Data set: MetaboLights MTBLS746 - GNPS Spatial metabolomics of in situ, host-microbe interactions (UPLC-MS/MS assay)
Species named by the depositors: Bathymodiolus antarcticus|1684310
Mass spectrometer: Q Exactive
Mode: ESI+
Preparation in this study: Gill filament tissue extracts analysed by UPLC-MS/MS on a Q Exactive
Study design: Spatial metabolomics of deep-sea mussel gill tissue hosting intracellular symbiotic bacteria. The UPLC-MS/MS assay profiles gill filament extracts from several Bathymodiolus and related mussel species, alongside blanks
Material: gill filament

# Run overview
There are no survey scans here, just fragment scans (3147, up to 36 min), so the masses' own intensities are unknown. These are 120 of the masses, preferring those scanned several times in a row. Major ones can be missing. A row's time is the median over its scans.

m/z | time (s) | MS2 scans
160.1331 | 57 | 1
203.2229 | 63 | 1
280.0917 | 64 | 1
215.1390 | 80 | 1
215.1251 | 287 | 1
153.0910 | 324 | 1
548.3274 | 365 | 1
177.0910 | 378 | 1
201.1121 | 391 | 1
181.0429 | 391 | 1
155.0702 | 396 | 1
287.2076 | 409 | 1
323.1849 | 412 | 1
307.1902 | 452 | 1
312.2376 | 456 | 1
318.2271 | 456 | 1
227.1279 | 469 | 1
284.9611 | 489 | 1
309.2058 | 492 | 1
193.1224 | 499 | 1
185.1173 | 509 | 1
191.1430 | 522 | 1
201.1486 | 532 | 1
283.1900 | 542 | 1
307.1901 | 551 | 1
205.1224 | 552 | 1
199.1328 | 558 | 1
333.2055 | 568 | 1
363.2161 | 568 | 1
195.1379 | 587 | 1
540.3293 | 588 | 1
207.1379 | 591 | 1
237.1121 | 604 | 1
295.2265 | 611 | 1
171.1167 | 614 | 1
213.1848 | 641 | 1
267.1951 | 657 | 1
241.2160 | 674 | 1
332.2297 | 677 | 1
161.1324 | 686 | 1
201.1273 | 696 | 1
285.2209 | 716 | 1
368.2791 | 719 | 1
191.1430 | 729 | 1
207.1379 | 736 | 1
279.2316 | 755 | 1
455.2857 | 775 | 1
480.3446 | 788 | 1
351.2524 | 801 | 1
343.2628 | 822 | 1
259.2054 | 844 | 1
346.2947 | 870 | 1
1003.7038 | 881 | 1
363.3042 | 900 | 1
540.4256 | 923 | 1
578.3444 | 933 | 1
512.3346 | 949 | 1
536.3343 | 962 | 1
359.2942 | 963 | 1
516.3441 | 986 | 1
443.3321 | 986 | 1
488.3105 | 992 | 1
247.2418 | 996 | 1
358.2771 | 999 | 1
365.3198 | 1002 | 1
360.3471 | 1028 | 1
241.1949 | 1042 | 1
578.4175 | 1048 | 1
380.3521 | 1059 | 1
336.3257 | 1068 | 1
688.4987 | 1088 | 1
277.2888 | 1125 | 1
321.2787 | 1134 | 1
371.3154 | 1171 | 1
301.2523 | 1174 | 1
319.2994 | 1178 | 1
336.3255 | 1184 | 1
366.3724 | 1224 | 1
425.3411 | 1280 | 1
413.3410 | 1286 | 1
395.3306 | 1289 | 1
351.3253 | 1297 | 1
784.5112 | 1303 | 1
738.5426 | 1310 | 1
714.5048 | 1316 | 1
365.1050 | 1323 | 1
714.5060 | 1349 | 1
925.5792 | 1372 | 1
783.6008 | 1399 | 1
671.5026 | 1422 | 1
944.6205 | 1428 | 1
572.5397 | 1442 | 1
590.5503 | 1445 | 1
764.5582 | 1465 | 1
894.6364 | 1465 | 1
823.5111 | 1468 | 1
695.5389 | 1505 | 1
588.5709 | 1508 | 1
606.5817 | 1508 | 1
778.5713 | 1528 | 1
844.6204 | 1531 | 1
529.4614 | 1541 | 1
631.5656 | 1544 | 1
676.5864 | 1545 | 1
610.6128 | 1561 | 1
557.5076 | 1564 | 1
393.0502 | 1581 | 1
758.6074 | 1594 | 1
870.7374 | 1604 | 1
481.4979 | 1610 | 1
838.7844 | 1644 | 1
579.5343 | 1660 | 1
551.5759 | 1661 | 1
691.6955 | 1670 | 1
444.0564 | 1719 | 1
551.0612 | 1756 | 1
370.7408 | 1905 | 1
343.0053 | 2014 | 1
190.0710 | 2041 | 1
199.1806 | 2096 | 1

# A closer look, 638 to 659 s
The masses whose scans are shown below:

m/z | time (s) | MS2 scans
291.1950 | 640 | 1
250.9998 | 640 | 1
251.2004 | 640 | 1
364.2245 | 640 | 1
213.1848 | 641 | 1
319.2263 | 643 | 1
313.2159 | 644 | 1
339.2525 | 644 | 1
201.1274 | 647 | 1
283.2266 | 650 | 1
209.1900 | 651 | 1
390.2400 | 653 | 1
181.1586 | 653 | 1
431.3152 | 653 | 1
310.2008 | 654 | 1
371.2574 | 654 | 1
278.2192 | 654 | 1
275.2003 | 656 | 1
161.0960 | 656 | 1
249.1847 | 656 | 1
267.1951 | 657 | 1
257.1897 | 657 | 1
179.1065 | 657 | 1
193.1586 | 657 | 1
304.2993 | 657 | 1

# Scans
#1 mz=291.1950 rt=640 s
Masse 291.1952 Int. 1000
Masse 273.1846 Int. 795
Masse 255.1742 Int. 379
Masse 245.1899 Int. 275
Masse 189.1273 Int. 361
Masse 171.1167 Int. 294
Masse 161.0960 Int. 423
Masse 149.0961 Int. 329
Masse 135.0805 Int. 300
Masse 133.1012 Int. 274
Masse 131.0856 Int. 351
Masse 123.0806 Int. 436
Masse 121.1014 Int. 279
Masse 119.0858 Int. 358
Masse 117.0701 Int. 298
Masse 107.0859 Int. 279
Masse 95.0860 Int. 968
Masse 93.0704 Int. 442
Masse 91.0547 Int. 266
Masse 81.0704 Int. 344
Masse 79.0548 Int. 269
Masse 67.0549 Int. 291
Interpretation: The ion is C18H27O3+. This ion alone may not settle the call. Estimated probability 0.98.
Peak formulas, by exact mass:
  67.0549: C5H7+
  79.0548: C6H7+
  81.0704: C6H9+
  91.0547: C7H7+
  93.0704: C7H9+
  95.0860: C7H11+
  107.0859: C8H11+
  117.0701: C9H9+
  119.0858: C9H11+
  123.0806: C8H11O+
  131.0856: C10H11+
  133.1012: C10H13+
  135.0805: C9H11O+
  149.0961: C10H13O+
  161.0960: C11H13O+
  171.1167: C13H15+
  189.1273: C13H17O+
  245.1899: C17H25O+ loss of CH2O2
  255.1742: C18H23O+ loss of 2 H2O
  291.1952: precursor

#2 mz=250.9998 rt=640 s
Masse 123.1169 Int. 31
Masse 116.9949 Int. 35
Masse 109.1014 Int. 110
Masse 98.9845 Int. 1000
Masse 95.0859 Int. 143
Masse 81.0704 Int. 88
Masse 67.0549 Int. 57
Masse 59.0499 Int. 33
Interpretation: Ion C6H14Cl2O4P+, likely [M+H]+ of C6H13Cl2O4P; structure open.

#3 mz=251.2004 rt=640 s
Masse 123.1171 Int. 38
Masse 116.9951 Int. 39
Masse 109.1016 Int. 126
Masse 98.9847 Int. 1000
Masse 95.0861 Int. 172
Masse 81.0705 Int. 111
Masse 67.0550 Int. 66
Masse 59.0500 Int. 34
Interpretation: Ion C16H27O2+, likely [M+H]+ of C16H26O2; structure open. Much of the strong signal is not assigned to this ion.

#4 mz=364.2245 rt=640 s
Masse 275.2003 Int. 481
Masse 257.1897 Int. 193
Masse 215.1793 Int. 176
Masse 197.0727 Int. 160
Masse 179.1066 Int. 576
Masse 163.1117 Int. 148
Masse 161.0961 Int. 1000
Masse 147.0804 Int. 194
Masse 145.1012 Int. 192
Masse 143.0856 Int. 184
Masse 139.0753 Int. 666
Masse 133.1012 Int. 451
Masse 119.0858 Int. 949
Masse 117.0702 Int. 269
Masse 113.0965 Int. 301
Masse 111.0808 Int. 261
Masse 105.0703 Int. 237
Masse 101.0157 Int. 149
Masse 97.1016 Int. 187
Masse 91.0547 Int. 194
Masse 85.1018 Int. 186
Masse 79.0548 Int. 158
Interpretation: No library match. Formula candidates: C17H35NO5P+ 0.11. By mass alone: 163.1117 C11H15O+, 161.0961 C11H13O+, 147.0804 C10H11O+, 145.1012 C11H13+, 143.0856 C11H11+, 133.1012 C10H13+, 119.0858 C9H11+, 117.0702 C9H9+, 113.0965 C7H13O+, 111.0808 C7H11O+, 105.0703 C8H9+, 97.1016 C7H13+, 91.0547 C7H7+, 85.1018 C6H13+, 79.0548 C6H7+.

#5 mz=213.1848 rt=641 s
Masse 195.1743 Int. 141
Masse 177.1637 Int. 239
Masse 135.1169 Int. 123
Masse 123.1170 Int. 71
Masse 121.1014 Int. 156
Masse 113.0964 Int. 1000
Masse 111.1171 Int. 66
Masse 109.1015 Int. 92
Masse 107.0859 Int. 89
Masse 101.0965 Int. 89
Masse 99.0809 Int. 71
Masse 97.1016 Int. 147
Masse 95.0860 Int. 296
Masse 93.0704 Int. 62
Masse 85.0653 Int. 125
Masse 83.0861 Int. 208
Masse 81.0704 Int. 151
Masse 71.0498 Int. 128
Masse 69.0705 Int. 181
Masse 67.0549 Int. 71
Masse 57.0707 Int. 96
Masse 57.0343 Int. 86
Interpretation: Ion C13H25O2+, likely [M+H]+ of C13H24O2; structure open. Estimated probability 0.93.
Peak formulas, by exact mass:
  57.0343: C3H5O+
  57.0707: C4H9+
  67.0549: C5H7+
  69.0705: C5H9+
  71.0498: C4H7O+
  81.0704: C6H9+
  83.0861: C6H11+
  85.0653: C5H9O+
  93.0704: C7H9+
  95.0860: C7H11+
  97.1016: C7H13+
  99.0809: C6H11O+
  101.0965: C6H13O+
  107.0859: C8H11+
  109.1015: C8H13+
  111.1171: C8H15+
  113.0964: C7H13O+
  123.1170: C9H15+ loss of C4H10O2
  135.1169: C10H15+
  177.1637: C13H21+ loss of 2 H2O
  195.1743: C13H23O+ loss of H2O

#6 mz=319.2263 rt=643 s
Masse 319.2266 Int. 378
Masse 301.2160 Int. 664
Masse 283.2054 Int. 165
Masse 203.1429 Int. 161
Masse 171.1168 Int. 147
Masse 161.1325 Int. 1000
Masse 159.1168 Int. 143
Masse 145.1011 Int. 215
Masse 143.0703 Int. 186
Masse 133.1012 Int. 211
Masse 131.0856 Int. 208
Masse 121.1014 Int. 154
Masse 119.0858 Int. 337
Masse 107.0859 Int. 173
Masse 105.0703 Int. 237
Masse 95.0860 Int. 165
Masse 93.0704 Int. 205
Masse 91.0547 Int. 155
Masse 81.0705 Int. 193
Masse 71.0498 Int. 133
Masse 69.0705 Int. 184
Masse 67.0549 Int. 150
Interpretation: The ion is C20H31O3+. Estimated probability 1.00.
Peak formulas, by exact mass:
  67.0549: C5H7+
  69.0705: C5H9+
  71.0498: C4H7O+
  81.0705: C6H9+
  91.0547: C7H7+
  93.0704: C7H9+
  95.0860: C7H11+
  105.0703: C8H9+
  107.0859: C8H11+
  119.0858: C9H11+
  131.0856: C10H11+
  133.1012: C10H13+
  143.0703: C7H11O3+
  145.1011: C11H13+
  159.1168: C12H15+
  161.1325: C12H17+
  171.1168: C13H15+
  203.1429: C14H19O+
  301.2160: C20H29O2+ loss of H2O
  319.2266: precursor

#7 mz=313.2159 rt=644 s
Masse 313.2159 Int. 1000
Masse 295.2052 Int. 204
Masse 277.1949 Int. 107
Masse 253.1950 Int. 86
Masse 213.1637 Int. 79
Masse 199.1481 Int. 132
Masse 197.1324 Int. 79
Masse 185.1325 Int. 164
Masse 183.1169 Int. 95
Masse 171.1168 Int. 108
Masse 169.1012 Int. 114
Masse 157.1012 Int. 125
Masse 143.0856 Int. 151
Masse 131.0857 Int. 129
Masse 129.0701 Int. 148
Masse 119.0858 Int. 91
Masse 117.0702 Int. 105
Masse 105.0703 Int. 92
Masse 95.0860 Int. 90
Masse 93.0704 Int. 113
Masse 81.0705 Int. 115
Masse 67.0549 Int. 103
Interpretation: The ion is C21H29O2+. Estimated probability 1.00.
Peak formulas, by exact mass:
  67.0549: C5H7+
  81.0705: C6H9+
  93.0704: C7H9+
  95.0860: C7H11+
  105.0703: C8H9+
  117.0702: C9H9+
  119.0858: C9H11+
  129.0701: C10H9+
  131.0857: C10H11+
  143.0856: C11H11+
  157.1012: C12H13+
  169.1012: C13H13+
  171.1168: C13H15+
  183.1169: C14H15+
  185.1325: C14H17+
  197.1324: C15H17+
  199.1481: C15H19+
  213.1637: C16H21+
  253.1950: C19H25+ loss of C2H4O2
  277.1949: C21H25+ loss of 2 H2O
  313.2159: precursor

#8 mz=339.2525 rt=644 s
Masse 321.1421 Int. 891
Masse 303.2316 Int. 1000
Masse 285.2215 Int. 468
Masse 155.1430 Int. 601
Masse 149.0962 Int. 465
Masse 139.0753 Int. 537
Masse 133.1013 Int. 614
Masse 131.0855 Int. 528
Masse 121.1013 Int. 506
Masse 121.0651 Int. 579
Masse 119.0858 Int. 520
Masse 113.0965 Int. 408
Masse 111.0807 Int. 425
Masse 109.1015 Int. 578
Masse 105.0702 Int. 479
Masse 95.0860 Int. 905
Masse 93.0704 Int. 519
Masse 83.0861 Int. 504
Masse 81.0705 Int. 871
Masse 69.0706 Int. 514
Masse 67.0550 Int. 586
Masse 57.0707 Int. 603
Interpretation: Ion C20H35O4+, likely [M+H]+ of C20H34O4; structure open. Estimated probability 0.82.
Peak formulas, by exact mass:
  57.0707: C4H9+
  67.0550: C5H7+
  69.0706: C5H9+
  81.0705: C6H9+
  83.0861: C6H11+
  93.0704: C7H9+
  95.0860: C7H11+
  105.0702: C8H9+
  109.1015: C8H13+
  111.0807: C7H11O+
  113.0965: C7H13O+
  119.0858: C9H11+
  121.0651: C8H9O+
  131.0855: C10H11+
  133.1013: C10H13+
  139.0753: C8H11O2+
  149.0962: C10H13O+
  155.1430: C10H19O+
  285.2215: C20H29O+ loss of 3 H2O
  303.2316: C20H31O2+ loss of 2 H2O

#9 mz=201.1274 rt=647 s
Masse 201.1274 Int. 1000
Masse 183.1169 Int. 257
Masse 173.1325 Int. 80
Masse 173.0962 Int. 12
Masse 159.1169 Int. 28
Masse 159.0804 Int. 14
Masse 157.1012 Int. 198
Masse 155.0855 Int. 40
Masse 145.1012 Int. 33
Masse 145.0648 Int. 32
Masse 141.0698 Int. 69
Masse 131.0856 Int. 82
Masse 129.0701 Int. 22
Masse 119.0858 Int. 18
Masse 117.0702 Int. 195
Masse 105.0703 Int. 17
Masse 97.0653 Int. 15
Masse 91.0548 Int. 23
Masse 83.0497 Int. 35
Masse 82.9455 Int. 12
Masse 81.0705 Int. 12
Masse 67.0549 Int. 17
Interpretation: The ion is C14H17O+. Estimated probability 1.00.
Peak formulas, by exact mass:
  67.0549: C5H7+
  81.0705: C6H9+
  83.0497: C5H7O+
  91.0548: C7H7+
  97.0653: C6H9O+
  105.0703: C8H9+ loss of C6H8O
  117.0702: C9H9+ loss of C5H8O
  119.0858: C9H11+ loss of C5H6O
  129.0701: C10H9+ loss of C4H8O
  131.0856: C10H11+ loss of C4H6O
  141.0698: C11H9+ loss of C3H8O
  145.0648: C10H9O+ loss of C4H8
  145.1012: C11H13+ loss of C3H4O
  155.0855: C12H11+ loss of C2H6O
  157.1012: C12H13+ loss of C2H4O
  159.0804: C11H11O+ loss of C3H6
  159.1169: C12H15+ loss of C2H2O
  173.0962: C12H13O+ loss of C2H4
  173.1325: C13H17+ loss of CO
  183.1169: C14H15+ loss of H2O
  201.1274: precursor

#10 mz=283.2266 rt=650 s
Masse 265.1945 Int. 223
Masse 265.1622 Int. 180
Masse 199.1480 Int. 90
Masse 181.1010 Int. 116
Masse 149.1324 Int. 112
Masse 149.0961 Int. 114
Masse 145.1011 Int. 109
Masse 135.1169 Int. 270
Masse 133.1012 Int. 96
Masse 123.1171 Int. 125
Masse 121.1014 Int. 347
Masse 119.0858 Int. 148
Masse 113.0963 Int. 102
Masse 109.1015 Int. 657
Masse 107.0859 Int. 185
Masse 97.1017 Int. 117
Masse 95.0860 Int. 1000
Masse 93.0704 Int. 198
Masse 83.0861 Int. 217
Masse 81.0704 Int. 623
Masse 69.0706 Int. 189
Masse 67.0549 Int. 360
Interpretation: The ion is C17H31O3+. Estimated probability 0.99.
Peak formulas, by exact mass:
  67.0549: C5H7+
  69.0706: C5H9+
  81.0704: C6H9+
  83.0861: C6H11+
  93.0704: C7H9+
  95.0860: C7H11+
  97.1017: C7H13+
  107.0859: C8H11+
  109.1015: C8H13+
  113.0963: C7H13O+
  119.0858: C9H11+
  123.1171: C9H15+
  133.1012: C10H13+
  135.1169: C10H15+
  145.1011: C11H13+
  149.0961: C10H13O+
  149.1324: C11H17+
  199.1480: C15H19+

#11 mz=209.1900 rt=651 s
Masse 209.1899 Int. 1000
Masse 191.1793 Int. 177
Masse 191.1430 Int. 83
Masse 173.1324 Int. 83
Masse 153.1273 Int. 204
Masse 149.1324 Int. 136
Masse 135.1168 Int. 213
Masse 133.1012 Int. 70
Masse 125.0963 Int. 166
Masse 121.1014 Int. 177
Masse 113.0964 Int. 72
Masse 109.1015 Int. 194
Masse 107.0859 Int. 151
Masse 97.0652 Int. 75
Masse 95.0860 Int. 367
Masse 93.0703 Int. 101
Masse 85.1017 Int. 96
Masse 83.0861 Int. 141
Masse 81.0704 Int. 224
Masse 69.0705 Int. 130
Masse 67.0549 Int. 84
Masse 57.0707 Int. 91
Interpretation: The ion is C14H25O+. Estimated probability 1.00.
Peak formulas, by exact mass:
  57.0707: C4H9+
  67.0549: C5H7+
  69.0705: C5H9+
  81.0704: C6H9+
  83.0861: C6H11+
  85.1017: C6H13+
  93.0703: C7H9+
  95.0860: C7H11+
  97.0652: C6H9O+
  107.0859: C8H11+
  109.1015: C8H13+
  113.0964: C7H13O+ loss of C7H12
  125.0963: C8H13O+ loss of C6H12
  135.1168: C10H15+ loss of C4H10O
  149.1324: C11H17+ loss of C3H8O
  153.1273: C10H17O+ loss of C4H8
  191.1793: C14H23+ loss of H2O
  209.1899: precursor

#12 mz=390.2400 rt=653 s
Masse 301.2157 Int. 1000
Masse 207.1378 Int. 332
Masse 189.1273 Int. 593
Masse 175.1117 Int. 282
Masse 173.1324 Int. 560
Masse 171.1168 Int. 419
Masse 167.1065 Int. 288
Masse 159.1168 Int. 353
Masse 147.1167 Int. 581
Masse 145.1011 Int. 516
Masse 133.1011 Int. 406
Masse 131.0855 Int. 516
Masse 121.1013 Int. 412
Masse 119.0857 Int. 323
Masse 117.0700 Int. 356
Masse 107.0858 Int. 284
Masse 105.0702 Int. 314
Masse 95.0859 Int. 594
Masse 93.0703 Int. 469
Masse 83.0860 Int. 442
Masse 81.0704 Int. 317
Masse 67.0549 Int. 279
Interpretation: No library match. No confident formula. By mass alone: 173.1324 C13H17+, 171.1168 C13H15+, 159.1168 C12H15+, 145.1011 C11H13+, 133.1011 C10H13+, 131.0855 C10H11+, 119.0857 C9H11+, 117.0700 C9H9+, 107.0858 C8H11+, 105.0702 C8H9+, 95.0859 C7H11+, 93.0703 C7H9+, 83.0860 C6H11+, 81.0704 C6H9+, 67.0549 C5H7+.

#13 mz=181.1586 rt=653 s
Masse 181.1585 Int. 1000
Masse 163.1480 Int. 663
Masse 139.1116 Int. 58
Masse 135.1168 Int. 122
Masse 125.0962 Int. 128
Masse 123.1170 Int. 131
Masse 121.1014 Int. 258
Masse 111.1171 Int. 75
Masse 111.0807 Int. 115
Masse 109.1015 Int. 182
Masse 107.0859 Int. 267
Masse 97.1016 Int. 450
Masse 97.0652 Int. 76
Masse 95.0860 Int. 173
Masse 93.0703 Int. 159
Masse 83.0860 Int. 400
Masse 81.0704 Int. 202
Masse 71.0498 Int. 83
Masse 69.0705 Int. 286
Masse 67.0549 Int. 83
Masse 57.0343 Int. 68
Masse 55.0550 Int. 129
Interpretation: The ion is C12H21O+. Estimated probability 1.00.
Peak formulas, by exact mass:
  55.0550: C4H7+
  57.0343: C3H5O+
  67.0549: C5H7+
  69.0705: C5H9+
  71.0498: C4H7O+
  81.0704: C6H9+
  83.0860: C6H11+ loss of C6H10O
  93.0703: C7H9+ loss of C5H12O
  95.0860: C7H11+ loss of C5H10O
  97.0652: C6H9O+ loss of C6H12
  97.1016: C7H13+ loss of C5H8O
  107.0859: C8H11+ loss of C4H10O
  109.1015: C8H13+ loss of C4H8O
  111.0807: C7H11O+ loss of C5H10
  111.1171: C8H15+ loss of C4H6O
  123.1170: C9H15+ loss of C3H6O
  125.0962: C8H13O+ loss of C4H8
  135.1168: C10H15+ loss of C2H6O
  139.1116: C9H15O+ loss of C3H6
  163.1480: C12H19+ loss of H2O
  181.1585: precursor

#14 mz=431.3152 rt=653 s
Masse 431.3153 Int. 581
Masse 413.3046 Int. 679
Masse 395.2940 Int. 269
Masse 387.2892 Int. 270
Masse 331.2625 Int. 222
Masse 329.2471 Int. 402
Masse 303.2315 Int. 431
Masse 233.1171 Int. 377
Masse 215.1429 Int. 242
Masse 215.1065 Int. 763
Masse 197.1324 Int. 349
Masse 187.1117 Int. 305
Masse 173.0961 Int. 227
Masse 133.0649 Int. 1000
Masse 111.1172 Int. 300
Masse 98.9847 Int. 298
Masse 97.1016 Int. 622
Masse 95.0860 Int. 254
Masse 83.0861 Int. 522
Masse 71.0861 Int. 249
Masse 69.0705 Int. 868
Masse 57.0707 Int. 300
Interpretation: The ion is C27H43O4+. Estimated probability 0.96.
Peak formulas, by exact mass:
  57.0707: C4H9+
  69.0705: C5H9+
  71.0861: C5H11+
  83.0861: C6H11+
  95.0860: C7H11+
  97.1016: C7H13+
  111.1172: C8H15+
  133.0649: C9H9O+
  173.0961: C12H13O+
  187.1117: C13H15O+
  197.1324: C15H17+
  215.1065: C14H15O2+
  215.1429: C15H19O+
  233.1171: C14H17O3+
  387.2892: C25H39O3+ loss of C2H4O
  431.3153: precursor

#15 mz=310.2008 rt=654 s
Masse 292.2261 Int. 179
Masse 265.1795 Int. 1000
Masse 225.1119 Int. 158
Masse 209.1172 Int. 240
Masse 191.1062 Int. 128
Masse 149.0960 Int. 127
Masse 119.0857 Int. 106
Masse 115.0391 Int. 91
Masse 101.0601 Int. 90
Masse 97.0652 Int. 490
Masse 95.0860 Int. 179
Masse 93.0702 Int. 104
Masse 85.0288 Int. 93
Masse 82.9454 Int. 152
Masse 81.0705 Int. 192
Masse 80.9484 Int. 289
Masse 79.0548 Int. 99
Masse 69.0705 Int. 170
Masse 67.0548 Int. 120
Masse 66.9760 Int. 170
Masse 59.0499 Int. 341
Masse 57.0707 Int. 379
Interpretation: The ion is C17H28NO4+. Estimated probability 0.98.
Peak formulas, by exact mass:
  57.0707: C4H9+
  59.0499: C3H7O+
  67.0548: C5H7+
  69.0705: C5H9+
  79.0548: C6H7+
  81.0705: C6H9+
  85.0288: C4H5O2+
  93.0702: C7H9+
  95.0860: C7H11+
  97.0652: C6H9O+
  101.0601: C5H9O2+
  115.0391: C5H7O3+
  119.0857: C9H11+
  149.0960: C10H13O+
  191.1062: C12H15O2+
  209.1172: C12H17O3+
  225.1119: C12H17O4+ loss of C5H11N
  265.1795: C16H25O3+ loss of CH3NO

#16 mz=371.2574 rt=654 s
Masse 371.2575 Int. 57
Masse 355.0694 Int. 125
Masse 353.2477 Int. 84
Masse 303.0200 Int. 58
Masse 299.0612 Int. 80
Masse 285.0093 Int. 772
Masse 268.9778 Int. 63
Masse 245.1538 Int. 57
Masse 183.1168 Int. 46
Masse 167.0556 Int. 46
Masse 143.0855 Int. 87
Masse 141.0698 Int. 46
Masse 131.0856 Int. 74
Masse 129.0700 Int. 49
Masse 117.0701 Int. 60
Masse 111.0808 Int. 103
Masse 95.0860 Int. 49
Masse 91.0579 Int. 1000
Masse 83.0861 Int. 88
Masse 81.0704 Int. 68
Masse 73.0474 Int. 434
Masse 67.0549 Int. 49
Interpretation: Likely siloxane background ion. Estimated probability 0.95.

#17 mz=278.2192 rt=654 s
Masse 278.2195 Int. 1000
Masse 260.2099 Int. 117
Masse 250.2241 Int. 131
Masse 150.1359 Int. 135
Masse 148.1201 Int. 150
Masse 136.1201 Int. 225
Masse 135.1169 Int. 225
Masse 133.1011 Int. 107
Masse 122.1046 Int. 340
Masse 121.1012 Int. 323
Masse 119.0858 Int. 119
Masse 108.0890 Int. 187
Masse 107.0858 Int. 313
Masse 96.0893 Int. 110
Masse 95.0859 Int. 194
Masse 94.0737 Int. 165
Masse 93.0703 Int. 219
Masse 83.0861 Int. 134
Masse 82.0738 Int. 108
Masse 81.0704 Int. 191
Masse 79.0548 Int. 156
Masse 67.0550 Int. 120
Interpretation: The ion is C18H29O2+. What was isolated is the M+1 isotope of that ion. Estimated probability 0.95.

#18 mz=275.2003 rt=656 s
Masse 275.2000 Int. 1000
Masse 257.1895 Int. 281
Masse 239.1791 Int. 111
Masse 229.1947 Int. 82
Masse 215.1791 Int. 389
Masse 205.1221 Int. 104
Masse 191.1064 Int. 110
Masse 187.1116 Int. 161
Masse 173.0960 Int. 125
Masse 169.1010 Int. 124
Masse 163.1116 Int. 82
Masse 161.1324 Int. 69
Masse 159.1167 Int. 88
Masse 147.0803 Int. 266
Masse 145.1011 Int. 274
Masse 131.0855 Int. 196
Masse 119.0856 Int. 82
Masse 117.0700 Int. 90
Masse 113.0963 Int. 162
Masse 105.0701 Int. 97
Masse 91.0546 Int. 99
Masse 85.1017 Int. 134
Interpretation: The ion is C18H27O2+. Estimated probability 0.99.
Peak formulas, by exact mass:
  85.1017: C6H13+
  91.0546: C7H7+
  105.0701: C8H9+
  113.0963: C7H13O+
  117.0700: C9H9+
  119.0856: C9H11+
  131.0855: C10H11+
  145.1011: C11H13+
  147.0803: C10H11O+
  159.1167: C12H15+
  161.1324: C12H17+
  163.1116: C11H15O+
  173.0960: C12H13O+
  187.1116: C13H15O+ loss of C5H12O
  191.1064: C12H15O2+ loss of C6H12
  205.1221: C13H17O2+ loss of C5H10
  215.1791: C16H23+ loss of C2H4O2
  229.1947: C17H25+ loss of CH2O2
  239.1791: C18H23+ loss of 2 H2O
  275.2000: precursor

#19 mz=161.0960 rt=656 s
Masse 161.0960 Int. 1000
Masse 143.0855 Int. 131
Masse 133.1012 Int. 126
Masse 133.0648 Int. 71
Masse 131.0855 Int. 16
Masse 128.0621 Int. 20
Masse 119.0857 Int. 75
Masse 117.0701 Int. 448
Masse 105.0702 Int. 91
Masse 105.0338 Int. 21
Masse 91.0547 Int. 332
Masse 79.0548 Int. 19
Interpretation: The ion is C11H13O+. Estimated probability 1.00.
Peak formulas, by exact mass:
  79.0548: C6H7+ loss of C5H6O
  91.0547: C7H7+ loss of C4H6O
  105.0338: C7H5O+ loss of C4H8
  105.0702: C8H9+ loss of C3H4O
  117.0701: C9H9+ loss of C2H4O
  119.0857: C9H11+ loss of C2H2O
  133.0648: C9H9O+ loss of C2H4
  133.1012: C10H13+ loss of CO
  143.0855: C11H11+ loss of H2O
  161.0960: precursor

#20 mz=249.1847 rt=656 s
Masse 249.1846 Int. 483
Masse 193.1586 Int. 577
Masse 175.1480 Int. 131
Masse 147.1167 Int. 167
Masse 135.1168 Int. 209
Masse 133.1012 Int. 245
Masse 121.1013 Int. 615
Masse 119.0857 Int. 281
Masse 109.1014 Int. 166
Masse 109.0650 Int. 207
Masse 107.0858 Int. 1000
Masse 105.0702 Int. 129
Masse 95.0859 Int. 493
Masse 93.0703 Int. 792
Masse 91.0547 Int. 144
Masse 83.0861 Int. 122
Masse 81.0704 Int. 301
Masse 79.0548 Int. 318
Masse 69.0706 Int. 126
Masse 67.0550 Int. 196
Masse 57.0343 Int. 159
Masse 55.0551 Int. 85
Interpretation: The ion is C16H25O2+. Estimated probability 1.00.
Peak formulas, by exact mass:
  55.0551: C4H7+
  57.0343: C3H5O+
  67.0550: C5H7+
  69.0706: C5H9+
  79.0548: C6H7+
  81.0704: C6H9+
  83.0861: C6H11+
  91.0547: C7H7+
  93.0703: C7H9+
  95.0859: C7H11+
  105.0702: C8H9+
  107.0858: C8H11+
  109.0650: C7H9O+
  109.1014: C8H13+
  119.0857: C9H11+
  133.1012: C10H13+
  135.1168: C10H15+
  147.1167: C11H15+
  175.1480: C13H19+ loss of C3H6O2
  193.1586: C13H21O+ loss of C3H4O
  249.1846: precursor

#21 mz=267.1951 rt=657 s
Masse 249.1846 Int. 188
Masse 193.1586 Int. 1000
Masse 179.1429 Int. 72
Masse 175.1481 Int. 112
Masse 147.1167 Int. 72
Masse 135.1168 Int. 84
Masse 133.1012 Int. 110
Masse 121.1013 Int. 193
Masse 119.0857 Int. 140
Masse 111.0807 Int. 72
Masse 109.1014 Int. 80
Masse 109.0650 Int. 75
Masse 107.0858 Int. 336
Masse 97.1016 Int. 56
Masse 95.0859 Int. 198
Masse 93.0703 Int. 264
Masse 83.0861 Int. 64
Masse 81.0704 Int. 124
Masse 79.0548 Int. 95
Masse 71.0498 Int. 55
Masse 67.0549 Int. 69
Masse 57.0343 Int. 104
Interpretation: The ion is C16H27O3+. Estimated probability 0.99.
Peak formulas, by exact mass:
  57.0343: C3H5O+
  67.0549: C5H7+
  71.0498: C4H7O+
  79.0548: C6H7+
  81.0704: C6H9+
  83.0861: C6H11+
  93.0703: C7H9+
  95.0859: C7H11+
  97.1016: C7H13+
  107.0858: C8H11+
  109.0650: C7H9O+
  109.1014: C8H13+
  111.0807: C7H11O+
  119.0857: C9H11+
  133.1012: C10H13+
  135.1168: C10H15+
  147.1167: C11H15+
  175.1481: C13H19+ loss of C3H8O3
  179.1429: C12H19O+ loss of C4H8O2
  193.1586: C13H21O+ loss of C3H6O2
  249.1846: C16H25O2+ loss of H2O

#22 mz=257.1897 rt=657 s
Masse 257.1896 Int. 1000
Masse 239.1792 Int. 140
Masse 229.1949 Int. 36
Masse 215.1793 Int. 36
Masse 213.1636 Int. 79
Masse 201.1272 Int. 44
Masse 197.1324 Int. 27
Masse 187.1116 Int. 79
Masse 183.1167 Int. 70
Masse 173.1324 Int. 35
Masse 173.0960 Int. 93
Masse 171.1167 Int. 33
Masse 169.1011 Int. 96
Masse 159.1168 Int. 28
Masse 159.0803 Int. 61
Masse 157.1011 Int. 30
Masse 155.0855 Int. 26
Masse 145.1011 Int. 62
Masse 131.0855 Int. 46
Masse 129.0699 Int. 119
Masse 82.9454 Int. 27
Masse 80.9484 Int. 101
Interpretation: The ion is C18H25O+. Estimated probability 1.00.
Peak formulas, by exact mass:
  129.0699: C10H9+
  131.0855: C10H11+
  145.1011: C11H13+
  155.0855: C12H11+
  157.1011: C12H13+
  159.0803: C11H11O+ loss of C7H14
  159.1168: C12H15+ loss of C6H10O
  169.1011: C13H13+ loss of C5H12O
  171.1167: C13H15+ loss of C5H10O
  173.0960: C12H13O+ loss of C6H12
  173.1324: C13H17+ loss of C5H8O
  183.1167: C14H15+ loss of C4H10O
  187.1116: C13H15O+ loss of C5H10
  197.1324: C15H17+ loss of C3H8O
  201.1272: C14H17O+ loss of C4H8
  213.1636: C16H21+ loss of C2H4O
  215.1793: C16H23+ loss of C2H2O
  229.1949: C17H25+ loss of CO
  239.1792: C18H23+ loss of H2O
  257.1896: precursor

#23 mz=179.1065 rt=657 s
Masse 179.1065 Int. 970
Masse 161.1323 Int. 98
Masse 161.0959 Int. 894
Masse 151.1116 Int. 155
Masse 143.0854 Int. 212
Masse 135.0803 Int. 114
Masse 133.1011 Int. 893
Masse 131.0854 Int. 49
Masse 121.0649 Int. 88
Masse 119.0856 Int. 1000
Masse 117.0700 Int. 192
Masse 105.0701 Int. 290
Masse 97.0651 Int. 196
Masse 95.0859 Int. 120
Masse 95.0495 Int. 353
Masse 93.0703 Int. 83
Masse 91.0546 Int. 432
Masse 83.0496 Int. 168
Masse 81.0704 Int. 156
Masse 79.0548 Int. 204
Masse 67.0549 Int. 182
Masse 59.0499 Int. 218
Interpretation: Ion C11H15O2+, likely [M+H]+ of C11H14O2; structure open. Estimated probability 0.74.
Candidates, with the chance of each:
  Loliolide, CC1(C)CC(O)CC2(C)OC(=O)C=C12 as [M+H-H2O]+: 0.19
  4a,7-dimethyl-6,8a-dihydro-5H-chromen-2-one, CC1=CC2OC(=O)C=CC2(C)CC1 as [M+H]+: 0.04
  other: 0.77
Peak formulas, by exact mass:
  59.0499: C3H7O+
  67.0549: C5H7+
  79.0548: C6H7+
  81.0704: C6H9+ loss of C5H6O2
  83.0496: C5H7O+ loss of C6H8O
  91.0546: C7H7+ loss of C4H8O2
  93.0703: C7H9+ loss of C4H6O2
  95.0495: C6H7O+ loss of C5H8O
  95.0859: C7H11+ loss of C4H4O2
  97.0651: C6H9O+ loss of C5H6O
  105.0701: C8H9+ loss of C3H6O2
  117.0700: C9H9+ loss of C2H6O2
  119.0856: C9H11+ loss of C2H4O2
  121.0649: C8H9O+ loss of C3H6O
  131.0854: C10H11+ loss of CH4O2
  133.1011: C10H13+ loss of CH2O2
  135.0803: C9H11O+ loss of C2H4O
  143.0854: C11H11+ loss of 2 H2O
  151.1116: C10H15O+ loss of CO
  161.0959: C11H13O+ loss of H2O
  179.1065: precursor

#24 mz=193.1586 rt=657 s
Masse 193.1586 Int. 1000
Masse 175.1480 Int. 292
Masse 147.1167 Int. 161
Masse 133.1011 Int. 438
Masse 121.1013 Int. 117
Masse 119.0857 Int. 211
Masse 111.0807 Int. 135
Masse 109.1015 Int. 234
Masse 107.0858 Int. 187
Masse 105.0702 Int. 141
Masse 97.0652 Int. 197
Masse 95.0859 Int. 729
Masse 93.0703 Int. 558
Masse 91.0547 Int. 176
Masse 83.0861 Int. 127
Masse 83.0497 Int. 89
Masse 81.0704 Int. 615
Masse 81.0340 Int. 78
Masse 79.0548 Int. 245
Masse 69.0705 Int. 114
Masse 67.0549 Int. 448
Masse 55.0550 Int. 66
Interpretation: The ion is C13H21O+. Estimated probability 1.00.
Peak formulas, by exact mass:
  55.0550: C4H7+
  67.0549: C5H7+
  69.0705: C5H9+
  79.0548: C6H7+
  81.0340: C5H5O+
  81.0704: C6H9+
  83.0497: C5H7O+
  83.0861: C6H11+
  91.0547: C7H7+
  93.0703: C7H9+
  95.0859: C7H11+ loss of C6H10O
  97.0652: C6H9O+ loss of C7H12
  105.0702: C8H9+ loss of C5H12O
  107.0858: C8H11+ loss of C5H10O
  109.1015: C8H13+ loss of C5H8O
  111.0807: C7H11O+ loss of C6H10
  119.0857: C9H11+ loss of C4H10O
  133.1011: C10H13+ loss of C3H8O
  147.1167: C11H15+ loss of C2H6O
  175.1480: C13H19+ loss of H2O
  193.1586: precursor

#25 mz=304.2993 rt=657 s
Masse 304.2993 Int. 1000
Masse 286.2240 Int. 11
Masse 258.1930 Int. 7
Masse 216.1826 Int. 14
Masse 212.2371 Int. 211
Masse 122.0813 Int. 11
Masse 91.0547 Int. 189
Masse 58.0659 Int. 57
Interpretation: [M]+ of C21H38N: Benzododecinium, CCCCCCCCCCCC[N+](C)(C)Cc1ccccc1, or an isomer much like it. Estimated probability 0.94. Class: Benzene and substituted derivatives.
Peak formulas, by exact mass:
  58.0659: C3H8N+
  91.0547: C7H7+
  212.2371: C14H30N+ loss of C7H8
  304.2993: precursor

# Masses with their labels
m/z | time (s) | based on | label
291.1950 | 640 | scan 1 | probably C18H27O3+
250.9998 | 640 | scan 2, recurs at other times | probably C6H13Cl2O4P [M+H]+ (perhaps background, or a peak's tail)
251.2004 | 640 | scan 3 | probably C16H26O2 [M+H]+ (the spectrum may be mixed)
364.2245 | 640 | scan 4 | unassigned
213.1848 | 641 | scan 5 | probably C13H24O2 [M+H]+
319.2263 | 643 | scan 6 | C20H31O3+
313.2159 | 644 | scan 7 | C21H29O2+
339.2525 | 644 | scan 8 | probably C20H34O4 [M+H]+
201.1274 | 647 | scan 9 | C14H17O+
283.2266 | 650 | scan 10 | C17H31O3+
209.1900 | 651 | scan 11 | C14H25O+
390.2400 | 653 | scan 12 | unassigned
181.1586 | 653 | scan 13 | C12H21O+
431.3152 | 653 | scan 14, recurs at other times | C27H43O4+ (perhaps background, or a peak's tail)
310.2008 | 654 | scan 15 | C17H28NO4+
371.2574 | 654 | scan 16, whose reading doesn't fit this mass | unassigned
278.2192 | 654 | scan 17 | perhaps an isotope peak of C18H29O2+
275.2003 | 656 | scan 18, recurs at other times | C18H27O2+ (perhaps background, or a peak's tail)
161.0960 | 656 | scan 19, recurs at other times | C11H13O+ (perhaps background, or a peak's tail)
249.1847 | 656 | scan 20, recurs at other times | C16H25O2+ (perhaps background, or a peak's tail)
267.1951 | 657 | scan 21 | C16H27O3+
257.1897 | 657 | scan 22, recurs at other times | C18H25O+ (perhaps background, or a peak's tail)
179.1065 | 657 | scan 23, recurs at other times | probably C11H14O2 [M+H]+ (perhaps background, or a peak's tail)
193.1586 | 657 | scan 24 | C13H21O+
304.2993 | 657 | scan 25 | Benzododecinium or an isomer, C21H38N [M]+, usually a lab contaminant